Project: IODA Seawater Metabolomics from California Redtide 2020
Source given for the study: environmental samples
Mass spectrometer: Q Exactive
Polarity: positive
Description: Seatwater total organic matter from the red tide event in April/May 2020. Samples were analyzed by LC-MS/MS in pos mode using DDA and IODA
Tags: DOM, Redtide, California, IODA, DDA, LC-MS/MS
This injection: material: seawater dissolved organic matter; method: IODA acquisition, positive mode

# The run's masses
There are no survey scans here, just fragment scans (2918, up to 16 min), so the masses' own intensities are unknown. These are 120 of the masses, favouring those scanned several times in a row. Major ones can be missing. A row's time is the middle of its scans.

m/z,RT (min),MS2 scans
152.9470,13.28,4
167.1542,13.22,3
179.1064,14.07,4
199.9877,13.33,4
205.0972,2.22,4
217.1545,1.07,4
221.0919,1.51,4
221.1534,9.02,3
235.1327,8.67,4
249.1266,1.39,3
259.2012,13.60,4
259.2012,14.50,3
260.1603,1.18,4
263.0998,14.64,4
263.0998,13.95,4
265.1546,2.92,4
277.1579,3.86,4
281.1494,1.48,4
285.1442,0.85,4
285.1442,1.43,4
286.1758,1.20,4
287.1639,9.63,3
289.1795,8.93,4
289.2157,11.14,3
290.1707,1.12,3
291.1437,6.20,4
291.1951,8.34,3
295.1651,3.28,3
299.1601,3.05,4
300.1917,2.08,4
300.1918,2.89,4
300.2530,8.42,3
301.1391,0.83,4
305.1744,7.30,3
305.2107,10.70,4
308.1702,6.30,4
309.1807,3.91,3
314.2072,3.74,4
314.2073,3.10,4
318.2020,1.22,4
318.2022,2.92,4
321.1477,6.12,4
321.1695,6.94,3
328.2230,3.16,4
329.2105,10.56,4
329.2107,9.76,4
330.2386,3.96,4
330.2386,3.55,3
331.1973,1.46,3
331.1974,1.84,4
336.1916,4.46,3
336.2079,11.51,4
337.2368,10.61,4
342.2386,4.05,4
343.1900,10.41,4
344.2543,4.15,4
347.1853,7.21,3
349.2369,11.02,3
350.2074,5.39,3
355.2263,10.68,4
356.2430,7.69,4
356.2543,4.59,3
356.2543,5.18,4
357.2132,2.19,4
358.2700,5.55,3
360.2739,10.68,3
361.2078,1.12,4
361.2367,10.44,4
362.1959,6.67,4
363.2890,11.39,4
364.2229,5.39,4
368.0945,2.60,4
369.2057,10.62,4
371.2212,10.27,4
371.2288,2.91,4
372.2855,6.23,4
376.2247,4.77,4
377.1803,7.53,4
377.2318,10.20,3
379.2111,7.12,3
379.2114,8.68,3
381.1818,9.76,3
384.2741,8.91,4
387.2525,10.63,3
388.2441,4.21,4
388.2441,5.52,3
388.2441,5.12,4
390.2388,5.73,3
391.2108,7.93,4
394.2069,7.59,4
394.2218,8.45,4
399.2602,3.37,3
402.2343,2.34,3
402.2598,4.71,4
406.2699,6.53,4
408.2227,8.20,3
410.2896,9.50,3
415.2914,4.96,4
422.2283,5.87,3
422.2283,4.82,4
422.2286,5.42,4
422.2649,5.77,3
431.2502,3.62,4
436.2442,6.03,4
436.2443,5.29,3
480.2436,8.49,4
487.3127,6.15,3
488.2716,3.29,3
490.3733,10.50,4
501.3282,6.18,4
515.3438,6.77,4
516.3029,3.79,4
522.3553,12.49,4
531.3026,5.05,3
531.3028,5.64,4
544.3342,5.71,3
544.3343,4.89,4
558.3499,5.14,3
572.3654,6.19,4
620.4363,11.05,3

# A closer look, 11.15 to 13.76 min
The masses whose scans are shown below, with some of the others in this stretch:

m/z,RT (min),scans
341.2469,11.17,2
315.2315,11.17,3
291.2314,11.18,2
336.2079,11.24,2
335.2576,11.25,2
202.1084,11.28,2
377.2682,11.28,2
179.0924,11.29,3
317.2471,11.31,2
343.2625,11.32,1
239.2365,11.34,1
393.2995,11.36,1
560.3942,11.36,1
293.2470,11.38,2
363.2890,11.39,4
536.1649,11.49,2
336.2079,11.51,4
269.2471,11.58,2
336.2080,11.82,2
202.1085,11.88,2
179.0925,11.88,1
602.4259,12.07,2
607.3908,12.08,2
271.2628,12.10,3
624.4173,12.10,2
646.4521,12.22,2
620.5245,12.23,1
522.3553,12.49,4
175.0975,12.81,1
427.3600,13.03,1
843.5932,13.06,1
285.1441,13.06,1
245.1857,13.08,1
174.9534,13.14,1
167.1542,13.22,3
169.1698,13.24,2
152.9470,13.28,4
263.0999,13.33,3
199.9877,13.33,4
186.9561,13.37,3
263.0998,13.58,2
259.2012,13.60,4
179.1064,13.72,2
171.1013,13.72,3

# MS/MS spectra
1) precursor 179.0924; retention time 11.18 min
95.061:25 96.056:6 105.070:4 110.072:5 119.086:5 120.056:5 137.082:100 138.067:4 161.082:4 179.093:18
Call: The ion is C8H11N4O+. Confidence 0.99.
Assigned peaks:
- 95.061 = C5H7N2+
- 96.056 = C4H6N3+
- 110.072 = C5H8N3+
- 120.056 = C6H6N3+
- 137.082 = C6H9N4+
- 138.067 = C6H8N3O+
- 161.082 = C8H9N4+
- 179.093 = C8H11N4O+ precursor

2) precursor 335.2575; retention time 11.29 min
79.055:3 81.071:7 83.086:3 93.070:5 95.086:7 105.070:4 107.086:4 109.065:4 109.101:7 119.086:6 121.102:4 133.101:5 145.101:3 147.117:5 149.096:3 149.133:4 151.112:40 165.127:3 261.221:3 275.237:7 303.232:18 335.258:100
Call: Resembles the [M+H]+ spectrum of 6-Oxocativic acid (CC1=CC(=O)C2C(C)(C)CCCC2(C)C1CCC(C)CC(=O)O, m/z 321.2424); the precursor differs by +CH2. Likely C21H34O3, observed as [M+H]+. Most simply one more CH2 (methylated form or homolog), position undetermined. The scaffold is a hypothesis.
Assigned peaks:
- 79.055 = C6H7+
- 81.071 = C6H9+
- 83.086 = C6H11+
- 93.070 = C7H9+
- 95.086 = C7H11+
- 105.070 = C8H9+
- 107.086 = C8H11+
- 109.065 = C7H9O+
- 109.101 = C8H13+
- 119.086 = C9H11+
- 121.102 = C9H13+
- 133.101 = C10H13+
- 145.101 = C11H13+
- 147.117 = C11H15+
- 149.096 = C10H13O+
- 149.133 = C11H17+
- 151.112 = C10H15O+
- 165.127 = C11H17O+
- 275.237 = C19H31O+
- 303.232 = C20H31O2+
- 335.258 = C21H35O3+ precursor

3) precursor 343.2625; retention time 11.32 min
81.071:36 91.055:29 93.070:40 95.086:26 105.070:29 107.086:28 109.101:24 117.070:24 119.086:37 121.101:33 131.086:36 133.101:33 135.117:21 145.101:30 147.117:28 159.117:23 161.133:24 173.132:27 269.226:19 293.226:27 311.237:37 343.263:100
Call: The ion is C23H35O2+. Confidence 1.00. Class: Fatty Acyls.
Assigned peaks:
- 81.071 = C6H9+
- 91.055 = C7H7+
- 93.070 = C7H9+
- 95.086 = C7H11+
- 105.070 = C8H9+
- 107.086 = C8H11+
- 109.101 = C8H13+
- 117.070 = C9H9+
- 119.086 = C9H11+
- 121.101 = C9H13+
- 131.086 = C10H11+
- 133.101 = C10H13+
- 135.117 = C10H15+
- 145.101 = C11H13+
- 147.117 = C11H15+
- 159.117 = C12H15+
- 161.133 = C12H17+
- 173.132 = C13H17+
- 269.226 = C20H29+
- 293.226 = C22H29+
- 311.237 = C22H31O+
- 343.263 = C23H35O2+ precursor

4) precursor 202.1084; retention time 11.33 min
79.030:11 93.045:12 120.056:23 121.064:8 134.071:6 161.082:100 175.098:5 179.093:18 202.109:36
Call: The ion is C10H12N5+. Confidence 0.99.
Assigned peaks:
- 79.030 = C4H3N2+
- 93.045 = C5H5N2+
- 120.056 = C6H6N3+
- 134.071 = C7H8N3+
- 161.082 = C8H9N4+
- 175.098 = C9H11N4+
- 202.109 = C10H12N5+ precursor

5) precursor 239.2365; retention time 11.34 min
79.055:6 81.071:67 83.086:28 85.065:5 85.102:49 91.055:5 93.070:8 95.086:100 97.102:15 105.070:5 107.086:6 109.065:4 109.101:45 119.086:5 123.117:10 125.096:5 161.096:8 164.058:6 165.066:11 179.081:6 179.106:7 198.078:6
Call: The ion is C16H31O+. Confidence 1.00. Class: Fatty Acyls.
Assigned peaks:
- 79.055 = C6H7+
- 81.071 = C6H9+
- 83.086 = C6H11+
- 85.065 = C5H9O+
- 85.102 = C6H13+
- 93.070 = C7H9+
- 95.086 = C7H11+
- 97.102 = C7H13+
- 107.086 = C8H11+
- 109.101 = C8H13+
- 123.117 = C9H15+
- 125.096 = C8H13O+

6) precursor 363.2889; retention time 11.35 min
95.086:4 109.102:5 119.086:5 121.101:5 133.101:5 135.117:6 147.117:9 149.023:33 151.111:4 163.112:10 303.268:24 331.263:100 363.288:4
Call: The ion is C23H39O3+. Confidence 1.00.
Assigned peaks:
- 95.086 = C7H11+
- 109.102 = C8H13+
- 119.086 = C9H11+
- 121.101 = C9H13+
- 133.101 = C10H13+
- 135.117 = C10H15+
- 147.117 = C11H15+
- 151.111 = C10H15O+
- 163.112 = C11H15O+
- 303.268 = C21H35O+
- 331.263 = C22H35O2+
- 363.288 = C23H39O3+ precursor

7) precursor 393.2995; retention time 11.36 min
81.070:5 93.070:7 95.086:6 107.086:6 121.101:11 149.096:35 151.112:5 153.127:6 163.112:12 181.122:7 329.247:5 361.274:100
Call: The ion is C24H41O4+. Confidence 0.99.
Assigned peaks:
- 81.070 = C6H9+
- 93.070 = C7H9+
- 95.086 = C7H11+
- 107.086 = C8H11+
- 121.101 = C9H13+
- 149.096 = C10H13O+
- 151.112 = C10H15O+
- 153.127 = C10H17O+
- 163.112 = C11H15O+
- 181.122 = C11H17O2+
- 329.247 = C22H33O2+
- 361.274 = C23H37O3+

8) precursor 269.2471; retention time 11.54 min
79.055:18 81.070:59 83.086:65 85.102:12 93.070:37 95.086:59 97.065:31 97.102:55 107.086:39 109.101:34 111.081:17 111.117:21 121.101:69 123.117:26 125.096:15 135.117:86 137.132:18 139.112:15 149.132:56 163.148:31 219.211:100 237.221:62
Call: The ion is C17H33O2+. Confidence 1.00. Class: Fatty Acyls.
Assigned peaks:
- 79.055 = C6H7+
- 81.070 = C6H9+
- 83.086 = C6H11+
- 85.102 = C6H13+
- 93.070 = C7H9+
- 95.086 = C7H11+
- 97.065 = C6H9O+
- 97.102 = C7H13+
- 107.086 = C8H11+
- 109.101 = C8H13+
- 111.081 = C7H11O+
- 111.117 = C8H15+
- 121.101 = C9H13+
- 123.117 = C9H15+
- 125.096 = C8H13O+
- 135.117 = C10H15+
- 137.132 = C10H17+
- 139.112 = C9H15O+
- 219.211 = C16H27+
- 237.221 = C16H29O+
Candidates for C17H34O3 [M+H-H2O]+, with the chance of each:
- 0.07 methyl 7-hydroxyhexadecanoate, CCCCCCCCCC(O)CCCCCC(=O)OC
- 0.07 methyl 10-hydroxyhexadecanoate, CCCCCCC(O)CCCCCCCCC(=O)OC
- 0.06 methyl 8-hydroxyhexadecanoate, CCCCCCCCC(O)CCCCCCC(=O)OC
- 0.05 methyl 6-hydroxyhexadecanoate, CCCCCCCCCCC(O)CCCCC(=O)OC
- 0.03 methyl 9-hydroxyhexadecanoate, CCCCCCCC(O)CCCCCCCC(=O)OC
- 0.72 other

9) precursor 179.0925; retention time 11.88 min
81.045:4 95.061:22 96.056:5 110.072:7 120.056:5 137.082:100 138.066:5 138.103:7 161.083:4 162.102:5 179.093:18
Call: The ion is C8H11N4O+. Confidence 1.00.
Assigned peaks:
- 81.045 = C4H5N2+
- 95.061 = C5H7N2+
- 96.056 = C4H6N3+
- 110.072 = C5H8N3+
- 120.056 = C6H6N3+
- 137.082 = C6H9N4+
- 138.066 = C6H8N3O+
- 161.083 = C8H9N4+
- 179.093 = C8H11N4O+ precursor

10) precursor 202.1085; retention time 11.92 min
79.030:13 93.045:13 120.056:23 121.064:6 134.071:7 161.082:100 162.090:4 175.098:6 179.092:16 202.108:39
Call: The ion is C10H12N5+. Confidence 0.99.
Assigned peaks:
- 79.030 = C4H3N2+
- 93.045 = C5H5N2+
- 120.056 = C6H6N3+
- 134.071 = C7H8N3+
- 161.082 = C8H9N4+
- 175.098 = C9H11N4+
- 202.108 = C10H12N5+ precursor

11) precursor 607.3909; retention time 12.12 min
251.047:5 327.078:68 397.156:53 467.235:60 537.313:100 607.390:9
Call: Ion C38H56O4P+, likely [M+H]+ of C38H55O4P; structure open. Confidence 0.96. Class: Organic phosphoric acids and derivatives.
Assigned peaks:
- 251.047 = C12H12O4P+
- 327.078 = C18H16O4P+
- 397.156 = C23H26O4P+
- 467.235 = C28H36O4P+
- 537.313 = C33H46O4P+
- 607.390 = C38H56O4P+ precursor
Candidates for C38H55O4P [M+H]+, with the chance of each:
- 0.11 CCC(C)(C)c1ccc(OP(=O)(Oc2ccccc2)Oc2ccc(C(C)(C)CC)cc2C(C)(C)CC)c(C(C)(C)CC)c1 (in silico)
- 0.05 CCC(C)(C)c1ccc(OP(=O)(Oc2ccc(C(C)(C)CC)cc2)Oc2ccc(C(C)(C)CC)cc2C(C)(C)CC)cc1 (in silico)
- 0.84 other

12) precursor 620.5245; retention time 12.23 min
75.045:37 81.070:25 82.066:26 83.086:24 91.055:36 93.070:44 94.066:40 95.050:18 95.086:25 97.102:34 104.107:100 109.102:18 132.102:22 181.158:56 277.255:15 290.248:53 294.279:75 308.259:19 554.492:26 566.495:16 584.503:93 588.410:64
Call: The ion is C38H70NO5+. Confidence 0.98.
Assigned peaks:
- 75.045 = C3H7O2+
- 81.070 = C6H9+
- 82.066 = C5H8N+
- 83.086 = C6H11+
- 91.055 = C7H7+
- 93.070 = C7H9+
- 94.066 = C6H8N+
- 95.050 = C6H7O+
- 95.086 = C7H11+
- 97.102 = C7H13+
- 104.107 = C5H14NO+
- 109.102 = C8H13+
- 132.102 = C6H14NO2+
- 181.158 = C12H21O+
- 290.248 = C19H32NO+
- 294.279 = C19H36NO+
- 308.259 = C19H34NO2+
- 566.495 = C38H64NO2+
- 584.503 = C38H66NO3+

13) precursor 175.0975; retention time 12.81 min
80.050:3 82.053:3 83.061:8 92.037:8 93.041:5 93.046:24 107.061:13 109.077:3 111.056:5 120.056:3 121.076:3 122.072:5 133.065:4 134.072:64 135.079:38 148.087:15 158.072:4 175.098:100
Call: The ion is C9H11N4+. Confidence 0.97.
Assigned peaks:
- 80.050 = C5H6N+
- 83.061 = C4H7N2+
- 92.037 = C5H4N2+•
- 93.046 = C5H5N2+
- 107.061 = C6H7N2+
- 109.077 = C6H9N2+
- 120.056 = C6H6N3+
- 121.076 = C7H9N2+
- 122.072 = C6H8N3+
- 134.072 = C7H8N3+
- 135.079 = C7H9N3+•
- 148.087 = C8H10N3+
- 158.072 = C9H8N3+
- 175.098 = C9H11N4+ precursor

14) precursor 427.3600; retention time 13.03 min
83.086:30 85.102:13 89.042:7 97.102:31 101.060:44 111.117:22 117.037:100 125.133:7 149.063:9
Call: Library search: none. Ranked ion formulas (unconfirmed): C26H51O2S+, score 0.40. By mass alone: 125.133 C9H17+, 111.117 C8H15+, 101.060 C5H9O2+, 97.102 C7H13+, 83.086 C6H11+.

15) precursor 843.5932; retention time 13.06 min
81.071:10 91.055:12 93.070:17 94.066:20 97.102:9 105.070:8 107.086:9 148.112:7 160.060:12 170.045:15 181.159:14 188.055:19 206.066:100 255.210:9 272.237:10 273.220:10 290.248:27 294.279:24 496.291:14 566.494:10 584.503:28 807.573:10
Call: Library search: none. Formula: undetermined. By mass alone: 170.045 C7H8NO4+, 160.060 C6H10NO4+, 148.112 C10H14N+, 107.086 C8H11+, 105.070 C8H9+, 97.102 C7H13+, 94.066 C6H8N+, 93.070 C7H9+, 91.055 C7H7+.

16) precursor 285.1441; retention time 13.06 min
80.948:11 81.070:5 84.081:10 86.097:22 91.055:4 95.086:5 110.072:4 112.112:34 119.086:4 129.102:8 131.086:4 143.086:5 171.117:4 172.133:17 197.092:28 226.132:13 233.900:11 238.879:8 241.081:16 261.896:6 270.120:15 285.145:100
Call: Tentative composition C13H21N2O5+. The call may need more than this one scan. Confidence 0.74.
Assigned peaks:
- 81.070 = C6H9+
- 84.081 = C5H10N+
- 86.097 = C5H12N+
- 91.055 = C7H7+
- 95.086 = C7H11+
- 112.112 = C7H14N+
- 119.086 = C9H11+
- 129.102 = C6H13N2O+
- 131.086 = C10H11+
- 143.086 = C11H11+
- 172.133 = C9H18NO2+
- 197.092 = C9H13N2O3+
- 226.132 = C11H18N2O3+•
- 285.145 = C13H21N2O5+ precursor
Candidates for C13H20N2O5 [M+H]+, with the chance of each:
- 0.20 Palythene, CC=CNC1=C(OC)C(=NCC(=O)O)CC(O)(CO)C1
- 0.80 other

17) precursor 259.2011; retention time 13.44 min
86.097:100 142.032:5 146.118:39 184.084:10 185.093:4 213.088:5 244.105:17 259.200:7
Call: Ion C13H27N2O3+, likely [M+H]+ of C13H26N2O3; structure open. Confidence 0.98. Class: Carboxylic acids and derivatives.
Assigned peaks:
- 86.097 = C5H12N+
- 146.118 = C7H16NO2+
- 259.200 = C13H27N2O3+ precursor
Candidates for C13H26N2O3 [M+H]+, with the chance of each:
- 0.23 Leu-leu-ome, COC(=O)C(CC(C)C)NC(=O)C(N)CC(C)C
- 0.77 other

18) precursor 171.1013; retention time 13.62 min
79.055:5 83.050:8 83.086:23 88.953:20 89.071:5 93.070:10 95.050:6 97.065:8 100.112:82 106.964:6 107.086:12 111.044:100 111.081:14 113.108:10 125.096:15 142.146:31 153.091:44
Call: Ion C9H15O3+, likely [M+H]+ of C9H14O3; structure open. Confidence 0.94.
Assigned peaks:
- 79.055 = C6H7+
- 83.050 = C5H7O+
- 83.086 = C6H11+
- 93.070 = C7H9+
- 95.050 = C6H7O+
- 97.065 = C6H9O+
- 107.086 = C8H11+
- 111.044 = C6H7O2+
- 111.081 = C7H11O+
- 125.096 = C8H13O+
- 153.091 = C9H13O2+
Candidates for C9H14O3 [M+H]+, with the chance of each:
- 0.16 4-hydroxybut-2-enyl 2-methylbut-2-enoate, CC=C(C)C(=O)OCC=CCO
- 0.05 3-Hexenyl pyruvate, CCC=CCCOC(=O)C(C)=O
- 0.79 other

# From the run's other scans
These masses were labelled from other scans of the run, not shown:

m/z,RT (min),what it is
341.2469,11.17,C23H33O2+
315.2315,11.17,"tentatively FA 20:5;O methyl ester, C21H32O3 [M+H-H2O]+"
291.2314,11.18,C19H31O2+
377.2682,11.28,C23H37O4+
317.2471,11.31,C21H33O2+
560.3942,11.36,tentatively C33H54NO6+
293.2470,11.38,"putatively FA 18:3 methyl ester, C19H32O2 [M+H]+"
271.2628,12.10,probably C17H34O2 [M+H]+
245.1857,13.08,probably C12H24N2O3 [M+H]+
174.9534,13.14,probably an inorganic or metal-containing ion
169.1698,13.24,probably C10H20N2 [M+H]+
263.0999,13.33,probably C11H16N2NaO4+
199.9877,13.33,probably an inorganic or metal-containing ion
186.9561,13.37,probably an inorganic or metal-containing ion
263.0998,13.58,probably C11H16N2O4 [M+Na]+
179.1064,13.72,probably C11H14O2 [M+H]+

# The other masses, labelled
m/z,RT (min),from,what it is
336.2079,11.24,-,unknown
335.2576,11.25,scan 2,probably C21H34O3 [M+H]+
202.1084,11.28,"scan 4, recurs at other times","C10H12N5+ (perhaps background, or a peak's tail)"
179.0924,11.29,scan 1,C8H11N4O+
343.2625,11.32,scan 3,C23H35O2+
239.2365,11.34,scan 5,C16H31O+
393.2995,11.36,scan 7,C24H41O4+
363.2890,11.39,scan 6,C23H39O3+
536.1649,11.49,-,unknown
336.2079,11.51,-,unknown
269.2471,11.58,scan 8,C17H33O2+
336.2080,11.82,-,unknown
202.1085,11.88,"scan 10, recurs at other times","C10H12N5+ (perhaps background, or a peak's tail)"
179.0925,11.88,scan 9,C8H11N4O+
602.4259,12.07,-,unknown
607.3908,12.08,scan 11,probably C38H55O4P [M+H]+
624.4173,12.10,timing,probably [M+NH4]+ of the molecule that gives 607.3908 (C38H55O4P)
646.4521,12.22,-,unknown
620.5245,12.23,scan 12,C38H70NO5+
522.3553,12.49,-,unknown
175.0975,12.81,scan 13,C9H11N4+
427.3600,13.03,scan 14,unknown
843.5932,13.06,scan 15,unknown
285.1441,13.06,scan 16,tentatively C13H21N2O5+
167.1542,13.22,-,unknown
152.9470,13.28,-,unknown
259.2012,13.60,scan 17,probably C13H26N2O3 [M+H]+
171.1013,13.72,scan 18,probably C9H14O3 [M+H]+

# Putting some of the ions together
- At 12.08 min, 2 masses probably come from one molecule, C38H55O4P: 607.3908 [M+H]+ and 624.4173 [M+NH4]+.